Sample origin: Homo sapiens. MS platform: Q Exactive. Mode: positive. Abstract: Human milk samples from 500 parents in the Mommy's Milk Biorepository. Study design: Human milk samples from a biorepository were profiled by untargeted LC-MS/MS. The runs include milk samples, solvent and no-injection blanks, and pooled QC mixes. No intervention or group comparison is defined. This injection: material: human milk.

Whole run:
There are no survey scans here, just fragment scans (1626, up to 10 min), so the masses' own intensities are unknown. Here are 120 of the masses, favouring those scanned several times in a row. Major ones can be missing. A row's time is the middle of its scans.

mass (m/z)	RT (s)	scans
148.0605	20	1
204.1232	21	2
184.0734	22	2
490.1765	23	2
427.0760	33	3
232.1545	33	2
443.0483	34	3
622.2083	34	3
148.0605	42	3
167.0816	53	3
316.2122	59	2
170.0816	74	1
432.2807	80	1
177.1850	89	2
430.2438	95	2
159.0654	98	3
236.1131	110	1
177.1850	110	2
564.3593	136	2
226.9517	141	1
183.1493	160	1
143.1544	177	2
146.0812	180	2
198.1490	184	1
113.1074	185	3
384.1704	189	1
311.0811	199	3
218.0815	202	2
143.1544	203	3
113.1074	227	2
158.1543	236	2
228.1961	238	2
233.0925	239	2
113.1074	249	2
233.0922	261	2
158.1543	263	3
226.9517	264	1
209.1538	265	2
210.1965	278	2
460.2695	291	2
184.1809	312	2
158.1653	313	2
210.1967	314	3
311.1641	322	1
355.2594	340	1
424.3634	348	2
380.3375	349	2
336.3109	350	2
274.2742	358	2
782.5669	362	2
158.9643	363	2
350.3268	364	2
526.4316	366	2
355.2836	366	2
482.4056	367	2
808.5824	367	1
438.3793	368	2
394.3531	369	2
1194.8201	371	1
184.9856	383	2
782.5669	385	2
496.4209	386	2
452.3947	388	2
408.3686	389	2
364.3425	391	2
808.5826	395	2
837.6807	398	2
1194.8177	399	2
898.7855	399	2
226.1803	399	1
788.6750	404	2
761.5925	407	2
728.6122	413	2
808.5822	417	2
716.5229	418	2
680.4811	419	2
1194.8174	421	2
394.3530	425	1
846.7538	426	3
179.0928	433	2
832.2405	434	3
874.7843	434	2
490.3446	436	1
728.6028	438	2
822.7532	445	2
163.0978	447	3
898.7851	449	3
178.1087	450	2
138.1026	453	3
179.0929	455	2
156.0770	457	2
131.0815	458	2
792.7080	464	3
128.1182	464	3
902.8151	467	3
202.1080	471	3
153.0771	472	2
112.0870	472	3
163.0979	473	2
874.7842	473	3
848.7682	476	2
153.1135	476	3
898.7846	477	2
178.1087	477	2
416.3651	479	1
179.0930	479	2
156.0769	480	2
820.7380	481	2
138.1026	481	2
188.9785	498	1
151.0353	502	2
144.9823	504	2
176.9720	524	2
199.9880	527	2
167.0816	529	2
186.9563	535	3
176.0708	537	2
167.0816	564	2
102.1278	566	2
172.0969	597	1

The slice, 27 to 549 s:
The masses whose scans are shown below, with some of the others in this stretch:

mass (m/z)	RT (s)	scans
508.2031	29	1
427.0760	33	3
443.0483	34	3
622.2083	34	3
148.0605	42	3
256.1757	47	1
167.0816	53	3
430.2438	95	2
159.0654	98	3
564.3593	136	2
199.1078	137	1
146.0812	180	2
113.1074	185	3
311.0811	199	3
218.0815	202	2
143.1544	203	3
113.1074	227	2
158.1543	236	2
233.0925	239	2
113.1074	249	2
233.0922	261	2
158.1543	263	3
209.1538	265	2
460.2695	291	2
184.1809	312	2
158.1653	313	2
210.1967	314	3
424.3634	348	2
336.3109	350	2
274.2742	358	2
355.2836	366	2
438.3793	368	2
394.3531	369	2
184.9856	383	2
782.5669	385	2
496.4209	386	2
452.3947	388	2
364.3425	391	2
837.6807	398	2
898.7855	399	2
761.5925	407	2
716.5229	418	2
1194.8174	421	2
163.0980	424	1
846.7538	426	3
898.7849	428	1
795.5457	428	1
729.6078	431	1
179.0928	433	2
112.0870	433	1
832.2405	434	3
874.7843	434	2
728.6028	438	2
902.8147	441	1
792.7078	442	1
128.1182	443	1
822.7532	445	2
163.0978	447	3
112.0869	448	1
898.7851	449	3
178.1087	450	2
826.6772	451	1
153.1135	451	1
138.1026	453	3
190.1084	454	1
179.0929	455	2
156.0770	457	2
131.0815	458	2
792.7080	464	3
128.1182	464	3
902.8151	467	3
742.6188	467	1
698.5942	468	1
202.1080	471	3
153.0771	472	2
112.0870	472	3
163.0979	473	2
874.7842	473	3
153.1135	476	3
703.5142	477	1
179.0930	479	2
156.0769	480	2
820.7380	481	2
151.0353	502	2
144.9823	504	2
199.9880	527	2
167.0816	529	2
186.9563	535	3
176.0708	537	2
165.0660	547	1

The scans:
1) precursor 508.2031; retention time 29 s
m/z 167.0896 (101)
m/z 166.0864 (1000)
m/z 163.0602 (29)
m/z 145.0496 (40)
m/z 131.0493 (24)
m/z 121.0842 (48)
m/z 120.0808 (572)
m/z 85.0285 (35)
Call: Formula only (level 4): ion C21H34NO13+; adduct uncertain.
Annotated peaks:
- m/z 166.0864 C9H12NO2+

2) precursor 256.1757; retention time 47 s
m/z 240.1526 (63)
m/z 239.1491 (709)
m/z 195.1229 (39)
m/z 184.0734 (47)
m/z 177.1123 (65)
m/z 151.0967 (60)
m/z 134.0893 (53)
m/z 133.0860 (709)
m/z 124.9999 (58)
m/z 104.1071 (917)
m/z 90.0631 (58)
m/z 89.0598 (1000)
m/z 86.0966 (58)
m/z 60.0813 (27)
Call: The ion is C10H26NO6+. Estimated probability 1.00. Class: Organooxygen compounds.
Annotated peaks:
- m/z 89.0598 C4H9O2+
- m/z 133.0860 C6H13O3+
- m/z 151.0967 C6H15O4+
- m/z 177.1123 C8H17O4+
- m/z 239.1491 C10H23O6+

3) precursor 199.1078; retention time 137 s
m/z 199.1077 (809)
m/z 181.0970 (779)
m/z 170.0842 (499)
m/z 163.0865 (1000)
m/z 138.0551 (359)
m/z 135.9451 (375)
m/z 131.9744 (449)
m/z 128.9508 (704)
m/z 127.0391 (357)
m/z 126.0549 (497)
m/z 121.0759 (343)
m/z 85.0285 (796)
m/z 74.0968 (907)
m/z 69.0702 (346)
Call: The ion is C9H15N2O3+. Estimated probability 0.98.
Annotated peaks:
- m/z 69.0702 C5H9+
- m/z 74.0968 C4H12N+
- m/z 85.0285 C4H5O2+
- m/z 121.0759 C7H9N2+
- m/z 126.0549 C6H8NO2+
- m/z 127.0391 C6H7O3+
- m/z 138.0551 C7H8NO2+
- m/z 163.0865 C9H11N2O+
- m/z 181.0970 C9H13N2O2+
- m/z 199.1077 C9H15N2O3+ (precursor)

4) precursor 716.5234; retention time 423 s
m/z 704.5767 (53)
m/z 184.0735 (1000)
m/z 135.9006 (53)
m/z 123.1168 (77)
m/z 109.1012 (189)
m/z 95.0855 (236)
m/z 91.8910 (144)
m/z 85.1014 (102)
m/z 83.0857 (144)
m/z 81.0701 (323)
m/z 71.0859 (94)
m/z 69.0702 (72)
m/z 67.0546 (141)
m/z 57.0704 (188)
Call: The ion is C39H75NO8P+. Estimated probability 0.99.
Annotated peaks:
- m/z 57.0704 C4H9+
- m/z 67.0546 C5H7+
- m/z 69.0702 C5H9+
- m/z 71.0859 C5H11+
- m/z 81.0701 C6H9+
- m/z 83.0857 C6H11+
- m/z 85.1014 C6H13+
- m/z 95.0855 C7H11+
- m/z 109.1012 C8H13+
- m/z 123.1168 C9H15+
- m/z 184.0735 C5H15NO4P+

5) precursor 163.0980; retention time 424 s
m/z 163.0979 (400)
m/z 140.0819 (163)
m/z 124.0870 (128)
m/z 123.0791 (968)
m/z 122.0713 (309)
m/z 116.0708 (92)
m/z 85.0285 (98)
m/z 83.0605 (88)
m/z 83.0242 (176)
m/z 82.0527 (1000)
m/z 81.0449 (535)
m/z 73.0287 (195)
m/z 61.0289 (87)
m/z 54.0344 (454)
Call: The ion is C8H11N4+. Estimated probability 1.00.
Annotated peaks:
- m/z 54.0344 C3H4N+
- m/z 81.0449 C4H5N2+
- m/z 83.0605 C4H7N2+
- m/z 122.0713 C6H8N3+
- m/z 123.0791 C6H9N3+•
- m/z 124.0870 C6H10N3+
- m/z 163.0979 C8H11N4+ (precursor)

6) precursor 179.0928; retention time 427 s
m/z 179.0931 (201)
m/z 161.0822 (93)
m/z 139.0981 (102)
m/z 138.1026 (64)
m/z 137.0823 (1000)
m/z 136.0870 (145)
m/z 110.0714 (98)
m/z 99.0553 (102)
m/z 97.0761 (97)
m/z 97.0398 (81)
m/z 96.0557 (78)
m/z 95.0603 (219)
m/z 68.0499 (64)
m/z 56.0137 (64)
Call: The ion is C8H11N4O+. Estimated probability 1.00.
Annotated peaks:
- m/z 56.0137 C2H2NO+
- m/z 68.0499 C4H6N+
- m/z 95.0603 C5H7N2+
- m/z 96.0557 C4H6N3+
- m/z 97.0398 C4H5N2O+
- m/z 97.0761 C5H9N2+
- m/z 99.0553 C4H7N2O+
- m/z 110.0714 C5H8N3+
- m/z 136.0870 C7H10N3+
- m/z 137.0823 C6H9N4+
- m/z 161.0822 C8H9N4+
- m/z 179.0931 C8H11N4O+ (precursor)

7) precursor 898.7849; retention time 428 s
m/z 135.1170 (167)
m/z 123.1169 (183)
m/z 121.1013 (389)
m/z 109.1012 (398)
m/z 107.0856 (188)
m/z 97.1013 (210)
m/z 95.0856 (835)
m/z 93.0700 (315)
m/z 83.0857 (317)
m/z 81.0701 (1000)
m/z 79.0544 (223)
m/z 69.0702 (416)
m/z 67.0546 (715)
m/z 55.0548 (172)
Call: C57H104NO6+; most likely C57H100O6 as [M+NH4]+. No structure assigned. Estimated probability 0.91.
Annotated peaks:
- m/z 55.0548 C4H7+
- m/z 67.0546 C5H7+
- m/z 69.0702 C5H9+
- m/z 79.0544 C6H7+
- m/z 81.0701 C6H9+
- m/z 83.0857 C6H11+
- m/z 93.0700 C7H9+
- m/z 95.0856 C7H11+
- m/z 97.1013 C7H13+
- m/z 107.0856 C8H11+
- m/z 109.1012 C8H13+
- m/z 121.1013 C9H13+
- m/z 123.1169 C9H15+
- m/z 135.1170 C10H15+

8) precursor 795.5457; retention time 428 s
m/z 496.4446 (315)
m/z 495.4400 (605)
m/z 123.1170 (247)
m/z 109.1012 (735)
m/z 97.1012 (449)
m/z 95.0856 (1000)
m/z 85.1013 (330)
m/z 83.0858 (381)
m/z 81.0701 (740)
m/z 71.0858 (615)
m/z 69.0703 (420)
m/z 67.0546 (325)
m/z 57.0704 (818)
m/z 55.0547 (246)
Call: Small ions: 123.1170 C9H15+, 109.1012 C8H13+, 97.1012 C7H13+, 95.0856 C7H11+, 85.1013 C6H13+, 83.0858 C6H11+, 81.0701 C6H9+, 71.0858 C5H11+, 69.0703 C5H9+, 67.0546 C5H7+, 55.0547 C4H7+.

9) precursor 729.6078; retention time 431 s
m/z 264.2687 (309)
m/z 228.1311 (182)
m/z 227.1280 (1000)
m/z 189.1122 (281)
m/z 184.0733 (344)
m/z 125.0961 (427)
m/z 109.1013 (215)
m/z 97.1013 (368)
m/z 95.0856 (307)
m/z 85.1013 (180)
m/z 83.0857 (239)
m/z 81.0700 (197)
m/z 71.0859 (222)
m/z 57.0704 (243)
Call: Small ions: 125.0961 C8H13O+, 109.1013 C8H13+, 97.1013 C7H13+, 95.0856 C7H11+, 85.1013 C6H13+, 83.0857 C6H11+, 81.0700 C6H9+, 71.0859 C5H11+, 57.0704 C4H9+.

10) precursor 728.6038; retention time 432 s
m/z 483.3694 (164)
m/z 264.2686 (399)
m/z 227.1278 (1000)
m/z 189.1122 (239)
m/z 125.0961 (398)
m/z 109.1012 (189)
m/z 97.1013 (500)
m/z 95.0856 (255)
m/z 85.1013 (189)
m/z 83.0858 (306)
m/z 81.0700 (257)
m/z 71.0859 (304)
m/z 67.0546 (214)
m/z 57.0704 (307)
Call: HexCer 18:1;O2/18:0, C42H81NO8, [M+H]+; hexosylceramide by its class-specific fragments. Double-bond positions are not determined.
Annotated peaks:
- m/z 57.0704 C4H9+
- m/z 67.0546 C5H7+
- m/z 71.0859 C5H11+
- m/z 81.0700 C6H9+
- m/z 83.0858 C6H11+
- m/z 85.1013 C6H13+
- m/z 95.0856 C7H11+
- m/z 97.1013 C7H13+
- m/z 109.1012 C8H13+
- m/z 125.0961 C8H13O+
- m/z 189.1122 C9H17O4+
- m/z 227.1278 C12H19O4+
- m/z 264.2686 C18H34N+
- m/z 483.3694 C28H51O6+

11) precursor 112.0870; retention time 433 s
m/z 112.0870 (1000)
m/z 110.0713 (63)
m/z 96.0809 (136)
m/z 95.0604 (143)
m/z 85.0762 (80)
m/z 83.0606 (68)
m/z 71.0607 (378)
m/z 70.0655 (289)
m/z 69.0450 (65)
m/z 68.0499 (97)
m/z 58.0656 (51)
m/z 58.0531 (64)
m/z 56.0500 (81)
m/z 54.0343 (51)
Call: The ion is C5H10N3+. Estimated probability 1.00.
Annotated peaks:
- m/z 54.0343 C3H4N+
- m/z 56.0500 C3H6N+
- m/z 58.0656 C3H8N+
- m/z 68.0499 C4H6N+
- m/z 69.0450 C3H5N2+
- m/z 70.0655 C4H8N+
- m/z 71.0607 C3H7N2+
- m/z 83.0606 C4H7N2+
- m/z 85.0762 C4H9N2+
- m/z 95.0604 C5H7N2+
- m/z 112.0870 C5H10N3+ (precursor)

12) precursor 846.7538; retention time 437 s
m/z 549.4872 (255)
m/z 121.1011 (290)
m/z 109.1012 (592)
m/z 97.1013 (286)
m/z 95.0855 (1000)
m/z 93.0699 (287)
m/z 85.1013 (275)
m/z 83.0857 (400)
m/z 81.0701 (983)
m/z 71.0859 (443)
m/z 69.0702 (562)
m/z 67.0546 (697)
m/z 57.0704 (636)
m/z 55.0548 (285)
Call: triacylglycerol; TG 50:3; C53H96O6; [M+NH4]+.
Annotated peaks:
- m/z 55.0548 C4H7+
- m/z 57.0704 C4H9+
- m/z 67.0546 C5H7+
- m/z 69.0702 C5H9+
- m/z 71.0859 C5H11+
- m/z 81.0701 C6H9+
- m/z 83.0857 C6H11+
- m/z 85.1013 C6H13+
- m/z 93.0699 C7H9+
- m/z 95.0855 C7H11+
- m/z 97.1013 C7H13+
- m/z 109.1012 C8H13+
- m/z 121.1011 C9H13+
- m/z 549.4872 C35H65O4+

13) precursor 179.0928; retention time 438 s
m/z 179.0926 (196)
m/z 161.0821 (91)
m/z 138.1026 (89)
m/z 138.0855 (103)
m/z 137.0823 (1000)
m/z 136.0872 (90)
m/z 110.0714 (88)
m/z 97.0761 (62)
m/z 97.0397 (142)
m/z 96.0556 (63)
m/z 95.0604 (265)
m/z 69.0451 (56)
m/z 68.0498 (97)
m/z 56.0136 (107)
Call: The ion is C8H11N4O+. Estimated probability 0.96.
Annotated peaks:
- m/z 56.0136 C2H2NO+
- m/z 68.0498 C4H6N+
- m/z 69.0451 C3H5N2+
- m/z 95.0604 C5H7N2+
- m/z 96.0556 C4H6N3+
- m/z 97.0397 C4H5N2O+
- m/z 97.0761 C5H9N2+
- m/z 110.0714 C5H8N3+
- m/z 136.0872 C7H10N3+
- m/z 137.0823 C6H9N4+
- m/z 161.0821 C8H9N4+
- m/z 179.0926 C8H11N4O+ (precursor)

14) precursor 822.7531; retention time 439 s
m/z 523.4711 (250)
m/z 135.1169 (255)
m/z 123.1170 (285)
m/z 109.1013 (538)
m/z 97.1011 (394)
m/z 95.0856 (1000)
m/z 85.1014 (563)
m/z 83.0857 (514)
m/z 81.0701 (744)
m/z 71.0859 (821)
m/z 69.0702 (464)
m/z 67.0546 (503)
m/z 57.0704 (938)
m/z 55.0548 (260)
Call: Level 3: TG 48:1 | C51H96O6 | [M+NH4]+. Sum composition; the individual chains are not resolved.
Annotated peaks:
- m/z 55.0548 C4H7+
- m/z 57.0704 C4H9+
- m/z 67.0546 C5H7+
- m/z 69.0702 C5H9+
- m/z 71.0859 C5H11+
- m/z 81.0701 C6H9+
- m/z 83.0857 C6H11+
- m/z 85.1014 C6H13+
- m/z 95.0856 C7H11+
- m/z 97.1011 C7H13+
- m/z 109.1013 C8H13+
- m/z 123.1170 C9H15+
- m/z 135.1169 C10H15+
- m/z 523.4711 C33H63O4+

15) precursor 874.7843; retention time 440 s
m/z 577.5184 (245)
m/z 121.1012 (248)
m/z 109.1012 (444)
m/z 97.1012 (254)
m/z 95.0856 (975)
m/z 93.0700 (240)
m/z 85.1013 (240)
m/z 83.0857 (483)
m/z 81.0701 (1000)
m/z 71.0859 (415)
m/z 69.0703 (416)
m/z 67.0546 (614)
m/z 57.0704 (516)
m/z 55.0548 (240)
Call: [M+NH4]+ of TG 52:3, C55H100O6 (rule-based lipid annotation). Only the total of carbons and double bonds is known.
Annotated peaks:
- m/z 55.0548 C4H7+
- m/z 57.0704 C4H9+
- m/z 67.0546 C5H7+
- m/z 69.0703 C5H9+
- m/z 71.0859 C5H11+
- m/z 81.0701 C6H9+
- m/z 83.0857 C6H11+
- m/z 85.1013 C6H13+
- m/z 93.0700 C7H9+
- m/z 95.0856 C7H11+
- m/z 97.1012 C7H13+
- m/z 109.1012 C8H13+
- m/z 121.1012 C9H13+
- m/z 577.5184 C37H69O4+

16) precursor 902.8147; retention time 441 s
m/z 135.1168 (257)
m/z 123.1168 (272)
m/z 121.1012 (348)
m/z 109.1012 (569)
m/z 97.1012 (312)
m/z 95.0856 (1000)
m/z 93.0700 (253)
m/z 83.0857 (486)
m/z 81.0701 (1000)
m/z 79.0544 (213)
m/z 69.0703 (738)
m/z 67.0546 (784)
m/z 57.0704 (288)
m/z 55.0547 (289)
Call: C57H108NO6+; most likely C57H104O6 as [M+NH4]+. No structure assigned. Estimated probability 0.96.
Annotated peaks:
- m/z 55.0547 C4H7+
- m/z 57.0704 C4H9+
- m/z 67.0546 C5H7+
- m/z 69.0703 C5H9+
- m/z 79.0544 C6H7+
- m/z 81.0701 C6H9+
- m/z 83.0857 C6H11+
- m/z 93.0700 C7H9+
- m/z 95.0856 C7H11+
- m/z 97.1012 C7H13+
- m/z 109.1012 C8H13+
- m/z 121.1012 C9H13+
- m/z 123.1168 C9H15+
- m/z 135.1168 C10H15+

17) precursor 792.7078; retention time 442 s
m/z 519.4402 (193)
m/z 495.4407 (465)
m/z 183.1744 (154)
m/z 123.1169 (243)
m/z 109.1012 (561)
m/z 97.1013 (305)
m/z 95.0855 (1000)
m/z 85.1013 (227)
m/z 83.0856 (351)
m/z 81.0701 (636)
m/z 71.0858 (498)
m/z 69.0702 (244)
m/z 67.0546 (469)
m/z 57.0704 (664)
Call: Tentative composition C49H94NO6+.
Annotated peaks:
- m/z 57.0704 C4H9+
- m/z 67.0546 C5H7+
- m/z 69.0702 C5H9+
- m/z 71.0858 C5H11+
- m/z 81.0701 C6H9+
- m/z 83.0856 C6H11+
- m/z 85.1013 C6H13+
- m/z 95.0855 C7H11+
- m/z 97.1013 C7H13+
- m/z 109.1012 C8H13+
- m/z 123.1169 C9H15+
- m/z 183.1744 C12H23O+
- m/z 495.4407 C31H59O4+
- m/z 519.4402 C33H59O4+

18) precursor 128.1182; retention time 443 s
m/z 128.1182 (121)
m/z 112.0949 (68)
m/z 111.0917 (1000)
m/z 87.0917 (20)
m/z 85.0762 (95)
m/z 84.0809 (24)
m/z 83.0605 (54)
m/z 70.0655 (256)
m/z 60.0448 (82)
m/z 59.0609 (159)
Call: The ion is C6H14N3+. Estimated probability 1.00.
Annotated peaks:
- m/z 59.0609 C2H7N2+
- m/z 70.0655 C4H8N+
- m/z 83.0605 C4H7N2+
- m/z 85.0762 C4H9N2+
- m/z 111.0917 C6H11N2+
- m/z 128.1182 C6H14N3+ (precursor)
Possible structures for C6H13N3 [M+H]+ (probability):
- 0.10 2-(2-methyl-4,5-dihydroimidazol-1-yl)ethanamine, CC1=NCCN1CCN
- 0.90 none of these

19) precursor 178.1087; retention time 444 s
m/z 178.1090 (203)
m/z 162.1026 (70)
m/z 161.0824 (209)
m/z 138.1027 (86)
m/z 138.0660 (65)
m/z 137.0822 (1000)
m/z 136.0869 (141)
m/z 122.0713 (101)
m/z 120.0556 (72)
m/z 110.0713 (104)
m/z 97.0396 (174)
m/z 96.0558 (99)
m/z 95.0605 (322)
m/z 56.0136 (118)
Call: The ion is C8H12N5+. Estimated probability 1.00.
Annotated peaks:
- m/z 95.0605 C5H7N2+
- m/z 96.0558 C4H6N3+
- m/z 110.0713 C5H8N3+
- m/z 120.0556 C6H6N3+
- m/z 122.0713 C6H8N3+
- m/z 136.0869 C7H10N3+
- m/z 137.0822 C6H9N4+
- m/z 138.1027 C7H12N3+
- m/z 161.0824 C8H9N4+
- m/z 178.1090 C8H12N5+ (precursor)

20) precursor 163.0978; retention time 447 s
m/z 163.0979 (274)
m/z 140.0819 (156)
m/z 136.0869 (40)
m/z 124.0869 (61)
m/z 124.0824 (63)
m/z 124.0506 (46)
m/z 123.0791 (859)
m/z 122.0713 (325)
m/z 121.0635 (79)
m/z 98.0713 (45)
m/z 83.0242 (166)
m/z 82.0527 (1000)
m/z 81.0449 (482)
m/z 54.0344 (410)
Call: The ion is C8H11N4+. Estimated probability 1.00.
Annotated peaks:
- m/z 54.0344 C3H4N+
- m/z 81.0449 C4H5N2+
- m/z 98.0713 C4H8N3+
- m/z 122.0713 C6H8N3+
- m/z 123.0791 C6H9N3+•
- m/z 124.0869 C6H10N3+
- m/z 136.0869 C7H10N3+
- m/z 163.0979 C8H11N4+ (precursor)

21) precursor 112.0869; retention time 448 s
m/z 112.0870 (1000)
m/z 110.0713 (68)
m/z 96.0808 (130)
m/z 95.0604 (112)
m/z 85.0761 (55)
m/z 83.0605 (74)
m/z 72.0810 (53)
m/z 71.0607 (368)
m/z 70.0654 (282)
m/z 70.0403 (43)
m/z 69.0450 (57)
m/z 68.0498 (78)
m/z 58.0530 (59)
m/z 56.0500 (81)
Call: The ion is C5H10N3+. Estimated probability 1.00.
Annotated peaks:
- m/z 56.0500 C3H6N+
- m/z 68.0498 C4H6N+
- m/z 69.0450 C3H5N2+
- m/z 70.0654 C4H8N+
- m/z 71.0607 C3H7N2+
- m/z 72.0810 C4H10N+
- m/z 83.0605 C4H7N2+
- m/z 85.0761 C4H9N2+
- m/z 95.0604 C5H7N2+
- m/z 112.0870 C5H10N3+ (precursor)

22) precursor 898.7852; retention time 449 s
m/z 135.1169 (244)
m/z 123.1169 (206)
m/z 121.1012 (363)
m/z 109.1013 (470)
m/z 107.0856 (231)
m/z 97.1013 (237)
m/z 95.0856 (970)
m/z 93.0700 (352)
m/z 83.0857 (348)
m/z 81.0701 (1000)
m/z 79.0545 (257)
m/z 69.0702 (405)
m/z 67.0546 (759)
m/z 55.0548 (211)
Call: C57H104NO6+; most likely C57H100O6 as [M+NH4]+. No structure assigned. Estimated probability 0.91.
Annotated peaks:
- m/z 55.0548 C4H7+
- m/z 67.0546 C5H7+
- m/z 69.0702 C5H9+
- m/z 79.0545 C6H7+
- m/z 81.0701 C6H9+
- m/z 83.0857 C6H11+
- m/z 93.0700 C7H9+
- m/z 95.0856 C7H11+
- m/z 97.1013 C7H13+
- m/z 107.0856 C8H11+
- m/z 109.1013 C8H13+
- m/z 121.1012 C9H13+
- m/z 123.1169 C9H15+
- m/z 135.1169 C10H15+

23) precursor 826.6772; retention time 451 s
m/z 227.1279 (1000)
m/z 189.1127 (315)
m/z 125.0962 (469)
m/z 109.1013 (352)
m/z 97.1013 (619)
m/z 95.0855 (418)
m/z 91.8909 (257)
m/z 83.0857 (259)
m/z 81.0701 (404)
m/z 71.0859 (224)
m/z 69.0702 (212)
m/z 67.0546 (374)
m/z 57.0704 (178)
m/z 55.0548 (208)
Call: Small ions: 125.0962 C8H13O+, 109.1013 C8H13+, 97.1013 C7H13+, 95.0855 C7H11+, 83.0857 C6H11+, 81.0701 C6H9+, 71.0859 C5H11+, 69.0702 C5H9+, 67.0546 C5H7+, 57.0704 C4H9+.

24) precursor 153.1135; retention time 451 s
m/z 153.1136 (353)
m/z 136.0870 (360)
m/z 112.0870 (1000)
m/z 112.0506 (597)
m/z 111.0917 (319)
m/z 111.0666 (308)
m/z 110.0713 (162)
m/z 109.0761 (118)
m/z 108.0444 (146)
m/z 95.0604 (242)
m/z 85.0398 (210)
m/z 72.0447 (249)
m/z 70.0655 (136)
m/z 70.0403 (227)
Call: The ion is C7H13N4+. Estimated probability 0.99.
Annotated peaks:
- m/z 70.0655 C4H8N+
- m/z 95.0604 C5H7N2+
- m/z 109.0761 C6H9N2+
- m/z 110.0713 C5H8N3+
- m/z 111.0666 C4H7N4+
- m/z 111.0917 C6H11N2+
- m/z 112.0870 C5H10N3+
- m/z 136.0870 C7H10N3+
- m/z 153.1136 C7H13N4+ (precursor)

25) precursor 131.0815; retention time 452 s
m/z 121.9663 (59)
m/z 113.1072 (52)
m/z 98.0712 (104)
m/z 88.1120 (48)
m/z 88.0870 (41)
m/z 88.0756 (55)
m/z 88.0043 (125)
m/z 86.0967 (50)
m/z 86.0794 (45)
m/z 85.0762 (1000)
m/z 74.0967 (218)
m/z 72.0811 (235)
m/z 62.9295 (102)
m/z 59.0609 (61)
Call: C5H11N2O2+; most likely C5H10N2O2 as [M+H]+. No structure assigned. Estimated probability 0.96.
Annotated peaks:
- m/z 59.0609 C2H7N2+
- m/z 72.0811 C4H10N+
- m/z 85.0762 C4H9N2+
- m/z 88.0756 C4H10NO+
Possible structures for C5H10N2O2 [M+H]+ (probability):
- 0.40 5-methylpyrazolidine-3-carboxylic acid, CC1CC(C(=O)O)NN1
- 0.12 O=C(O)C1CCCNN1
- 0.08 2-(ethyldiazenyl)propanoic acid, CCN=NC(C)C(=O)O
- 0.06 piperazine-2-carboxylic acid, O=C(O)C1CNCCN1
- 0.05 1-amino-l-proline, NN1CCCC1C(=O)O
- 0.29 none of these

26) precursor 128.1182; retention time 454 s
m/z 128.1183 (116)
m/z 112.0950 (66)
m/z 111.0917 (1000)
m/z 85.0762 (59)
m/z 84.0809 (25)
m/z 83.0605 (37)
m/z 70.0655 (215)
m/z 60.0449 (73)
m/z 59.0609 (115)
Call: The ion is C6H14N3+. Estimated probability 1.00.
Annotated peaks:
- m/z 59.0609 C2H7N2+
- m/z 70.0655 C4H8N+
- m/z 85.0762 C4H9N2+
- m/z 111.0917 C6H11N2+
- m/z 128.1183 C6H14N3+ (precursor)
Possible structures for C6H13N3 [M+H]+ (probability):
- 0.10 2-(2-methyl-4,5-dihydroimidazol-1-yl)ethanamine, CC1=NCCN1CCN
- 0.90 none of these

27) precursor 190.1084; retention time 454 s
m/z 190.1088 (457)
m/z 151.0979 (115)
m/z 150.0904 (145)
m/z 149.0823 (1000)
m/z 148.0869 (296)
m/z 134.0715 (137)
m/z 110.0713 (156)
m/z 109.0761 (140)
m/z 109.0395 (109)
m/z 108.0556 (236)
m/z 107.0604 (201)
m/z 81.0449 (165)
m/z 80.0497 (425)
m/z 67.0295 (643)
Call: The ion is C9H12N5+. Estimated probability 0.99.
Annotated peaks:
- m/z 67.0295 C3H3N2+
- m/z 80.0497 C5H6N+
- m/z 81.0449 C4H5N2+
- m/z 107.0604 C6H7N2+
- m/z 108.0556 C5H6N3+
- m/z 109.0761 C6H9N2+
- m/z 110.0713 C5H8N3+
- m/z 134.0715 C7H8N3+
- m/z 148.0869 C8H10N3+
- m/z 149.0823 C7H9N4+
- m/z 150.0904 C7H10N4+•
- m/z 151.0979 C7H11N4+
- m/z 190.1088 C9H12N5+ (precursor)

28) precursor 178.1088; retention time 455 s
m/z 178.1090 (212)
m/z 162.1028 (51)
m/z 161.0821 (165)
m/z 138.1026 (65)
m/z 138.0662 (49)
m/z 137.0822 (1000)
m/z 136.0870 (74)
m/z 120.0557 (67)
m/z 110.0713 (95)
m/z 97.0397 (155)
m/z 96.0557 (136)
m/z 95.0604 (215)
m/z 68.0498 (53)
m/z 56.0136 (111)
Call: The ion is C8H12N5+. Estimated probability 1.00.
Annotated peaks:
- m/z 68.0498 C4H6N+
- m/z 95.0604 C5H7N2+
- m/z 96.0557 C4H6N3+
- m/z 110.0713 C5H8N3+
- m/z 120.0557 C6H6N3+
- m/z 136.0870 C7H10N3+
- m/z 137.0822 C6H9N4+
- m/z 138.1026 C7H12N3+
- m/z 161.0821 C8H9N4+
- m/z 178.1090 C8H12N5+ (precursor)

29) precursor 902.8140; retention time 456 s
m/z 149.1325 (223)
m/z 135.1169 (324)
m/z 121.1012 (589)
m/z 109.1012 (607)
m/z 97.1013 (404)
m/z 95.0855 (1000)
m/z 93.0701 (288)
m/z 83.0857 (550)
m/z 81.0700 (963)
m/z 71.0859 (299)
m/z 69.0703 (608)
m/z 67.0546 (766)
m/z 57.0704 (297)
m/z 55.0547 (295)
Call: C57H108NO6+; most likely C57H104O6 as [M+NH4]+. No structure assigned. Estimated probability 0.95.
Annotated peaks:
- m/z 55.0547 C4H7+
- m/z 57.0704 C4H9+
- m/z 67.0546 C5H7+
- m/z 69.0703 C5H9+
- m/z 71.0859 C5H11+
- m/z 81.0700 C6H9+
- m/z 83.0857 C6H11+
- m/z 93.0701 C7H9+
- m/z 95.0855 C7H11+
- m/z 97.1013 C7H13+
- m/z 109.1012 C8H13+
- m/z 121.1012 C9H13+
- m/z 135.1169 C10H15+
- m/z 149.1325 C11H17+

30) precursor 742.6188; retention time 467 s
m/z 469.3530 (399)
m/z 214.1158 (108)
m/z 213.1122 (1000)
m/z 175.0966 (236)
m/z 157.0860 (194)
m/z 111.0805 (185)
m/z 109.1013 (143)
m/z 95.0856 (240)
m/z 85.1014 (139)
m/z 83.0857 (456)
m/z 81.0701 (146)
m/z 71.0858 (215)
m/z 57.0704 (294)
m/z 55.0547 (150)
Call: C43H84NO8+; most likely C43H80O8 as [M+NH4]+. No structure assigned. Estimated probability 0.96.
Annotated peaks:
- m/z 55.0547 C4H7+
- m/z 57.0704 C4H9+
- m/z 71.0858 C5H11+
- m/z 81.0701 C6H9+
- m/z 83.0857 C6H11+
- m/z 85.1014 C6H13+
- m/z 95.0856 C7H11+
- m/z 109.1013 C8H13+
- m/z 111.0805 C7H11O+
- m/z 157.0860 C8H13O3+
- m/z 175.0966 C8H15O4+
- m/z 213.1122 C11H17O4+
- m/z 469.3530 C27H49O6+

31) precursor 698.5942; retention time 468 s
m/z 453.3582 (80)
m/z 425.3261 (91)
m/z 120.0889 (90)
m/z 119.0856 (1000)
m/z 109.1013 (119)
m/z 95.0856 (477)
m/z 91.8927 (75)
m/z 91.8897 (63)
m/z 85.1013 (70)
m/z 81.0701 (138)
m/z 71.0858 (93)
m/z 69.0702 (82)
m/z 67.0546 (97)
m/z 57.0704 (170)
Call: Tentative formulas, best first: C41H80NO7+, score 0.76. The first would be C41H79NO7 as [M+H]+. Assuming C41H80NO7+: fragments: 453.3582 C27H49O5+, 425.3261 C25H45O5+, 119.0856 C9H11+, 109.1013 C8H13+, 95.0856 C7H11+, 85.1013 C6H13+, 81.0701 C6H9+, 71.0858 C5H11+, 69.0702 C5H9+, 67.0546 C5H7+, 57.0704 C4H9+.

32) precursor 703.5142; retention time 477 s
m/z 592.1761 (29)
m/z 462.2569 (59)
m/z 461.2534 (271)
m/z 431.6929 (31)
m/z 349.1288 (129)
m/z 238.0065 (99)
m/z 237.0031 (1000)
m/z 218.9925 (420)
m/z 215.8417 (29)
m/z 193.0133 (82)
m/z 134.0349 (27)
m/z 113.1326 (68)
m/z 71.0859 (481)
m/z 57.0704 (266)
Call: Tentatively tetrakis(2-ethylhexyl) benzene-1,2,3,4-tetracarboxylate, CCCCC(CC)COC(=O)c1ccc(C(=O)OCC(CC)CCCC)c(C(=O)OCC(CC)CCCC)c1C(=O)OCC(CC)CCCC or a related isomer (C42H70O8, [M+H]+). Estimated probability 0.51.
Annotated peaks:
- m/z 57.0704 C4H9+
- m/z 71.0859 C5H11+
- m/z 113.1326 C8H17+
- m/z 193.0133 C9H5O5+
- m/z 349.1288 C18H21O7+
- m/z 461.2534 C26H37O7+

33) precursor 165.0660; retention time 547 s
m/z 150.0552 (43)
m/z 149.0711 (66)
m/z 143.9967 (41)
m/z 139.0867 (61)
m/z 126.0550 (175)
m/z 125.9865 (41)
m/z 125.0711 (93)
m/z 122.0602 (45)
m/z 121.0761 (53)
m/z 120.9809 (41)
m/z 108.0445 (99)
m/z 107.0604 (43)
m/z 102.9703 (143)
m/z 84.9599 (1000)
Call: Tentative composition C8H9N2O2+. Some main peaks are unassigned, so the spectrum may be mixed.

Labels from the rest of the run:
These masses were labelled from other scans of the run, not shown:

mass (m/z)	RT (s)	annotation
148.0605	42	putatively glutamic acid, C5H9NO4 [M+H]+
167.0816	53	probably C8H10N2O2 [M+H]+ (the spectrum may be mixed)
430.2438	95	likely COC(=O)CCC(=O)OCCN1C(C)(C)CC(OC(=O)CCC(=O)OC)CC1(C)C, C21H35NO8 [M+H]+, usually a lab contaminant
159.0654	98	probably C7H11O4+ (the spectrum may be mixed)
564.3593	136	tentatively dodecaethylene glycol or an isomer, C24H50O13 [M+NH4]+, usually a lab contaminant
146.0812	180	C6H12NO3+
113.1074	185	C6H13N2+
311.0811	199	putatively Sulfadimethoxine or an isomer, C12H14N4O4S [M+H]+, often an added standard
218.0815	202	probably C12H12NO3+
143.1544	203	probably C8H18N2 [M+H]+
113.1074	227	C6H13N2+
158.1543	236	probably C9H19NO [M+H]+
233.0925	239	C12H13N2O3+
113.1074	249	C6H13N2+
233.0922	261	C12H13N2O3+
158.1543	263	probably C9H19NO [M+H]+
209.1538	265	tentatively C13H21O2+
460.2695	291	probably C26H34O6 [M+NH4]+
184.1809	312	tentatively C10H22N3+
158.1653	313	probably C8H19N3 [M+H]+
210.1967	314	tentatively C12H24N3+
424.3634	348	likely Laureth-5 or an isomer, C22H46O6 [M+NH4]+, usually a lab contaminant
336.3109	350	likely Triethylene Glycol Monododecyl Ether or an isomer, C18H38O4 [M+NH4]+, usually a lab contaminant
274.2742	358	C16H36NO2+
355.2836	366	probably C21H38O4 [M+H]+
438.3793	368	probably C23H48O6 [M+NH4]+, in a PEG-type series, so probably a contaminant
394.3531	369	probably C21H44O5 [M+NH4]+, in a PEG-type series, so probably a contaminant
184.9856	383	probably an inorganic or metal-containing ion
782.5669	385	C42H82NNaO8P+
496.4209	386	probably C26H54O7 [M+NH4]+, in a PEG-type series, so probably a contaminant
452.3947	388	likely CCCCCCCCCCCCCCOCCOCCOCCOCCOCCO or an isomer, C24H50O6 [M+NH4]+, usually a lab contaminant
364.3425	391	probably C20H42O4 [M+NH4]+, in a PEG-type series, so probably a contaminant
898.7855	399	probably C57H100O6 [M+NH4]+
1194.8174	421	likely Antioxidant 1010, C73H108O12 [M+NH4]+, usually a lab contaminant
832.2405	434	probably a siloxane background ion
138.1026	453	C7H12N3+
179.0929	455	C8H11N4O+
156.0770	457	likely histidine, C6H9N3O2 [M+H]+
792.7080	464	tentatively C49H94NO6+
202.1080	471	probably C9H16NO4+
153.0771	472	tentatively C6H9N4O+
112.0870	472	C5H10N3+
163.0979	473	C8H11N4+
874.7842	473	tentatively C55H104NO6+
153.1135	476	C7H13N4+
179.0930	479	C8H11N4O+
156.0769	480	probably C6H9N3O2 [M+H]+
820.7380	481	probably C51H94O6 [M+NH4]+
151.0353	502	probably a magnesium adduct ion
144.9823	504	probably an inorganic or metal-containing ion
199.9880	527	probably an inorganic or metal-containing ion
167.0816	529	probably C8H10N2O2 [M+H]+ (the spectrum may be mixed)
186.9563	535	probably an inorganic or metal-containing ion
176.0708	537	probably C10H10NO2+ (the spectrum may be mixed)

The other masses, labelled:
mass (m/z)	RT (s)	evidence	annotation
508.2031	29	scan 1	C21H34NO13+
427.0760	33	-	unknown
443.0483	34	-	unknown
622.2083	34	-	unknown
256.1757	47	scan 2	C10H26NO6+
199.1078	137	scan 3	C9H15N2O3+
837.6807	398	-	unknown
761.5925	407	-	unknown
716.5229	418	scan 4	C39H75NO8P+
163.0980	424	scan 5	C8H11N4+
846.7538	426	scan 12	TG 50:3, C53H96O6 [M+NH4]+
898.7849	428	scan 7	probably C57H100O6 [M+NH4]+
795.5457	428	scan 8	unknown
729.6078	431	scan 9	unknown
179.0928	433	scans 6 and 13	C8H11N4O+
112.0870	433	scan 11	C5H10N3+
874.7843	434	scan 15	TG 52:3, C55H100O6 [M+NH4]+
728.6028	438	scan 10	HexCer 18:1;O2/18:0, C42H81NO8 [M+H]+
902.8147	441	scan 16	probably C57H104O6 [M+NH4]+
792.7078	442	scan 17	tentatively C49H94NO6+
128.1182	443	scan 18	C6H14N3+
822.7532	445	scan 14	TG 48:1, C51H96O6 [M+NH4]+
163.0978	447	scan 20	C8H11N4+
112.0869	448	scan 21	C5H10N3+
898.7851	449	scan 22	probably C57H100O6 [M+NH4]+
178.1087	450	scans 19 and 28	C8H12N5+
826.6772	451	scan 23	unknown
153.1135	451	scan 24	C7H13N4+
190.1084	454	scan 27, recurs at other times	C9H12N5+ (perhaps background, or a peak's tail)
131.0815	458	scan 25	probably C5H10N2O2 [M+H]+
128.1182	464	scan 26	C6H14N3+
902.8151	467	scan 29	probably C57H104O6 [M+NH4]+
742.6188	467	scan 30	probably C43H80O8 [M+NH4]+
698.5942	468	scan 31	unknown
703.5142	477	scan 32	tentatively tetrakis(2-ethylhexyl) benzene-1,2,3,4-tetracarboxylate or an isomer, C42H70O8 [M+H]+
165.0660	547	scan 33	tentatively C8H9N2O2+ (the spectrum may be mixed)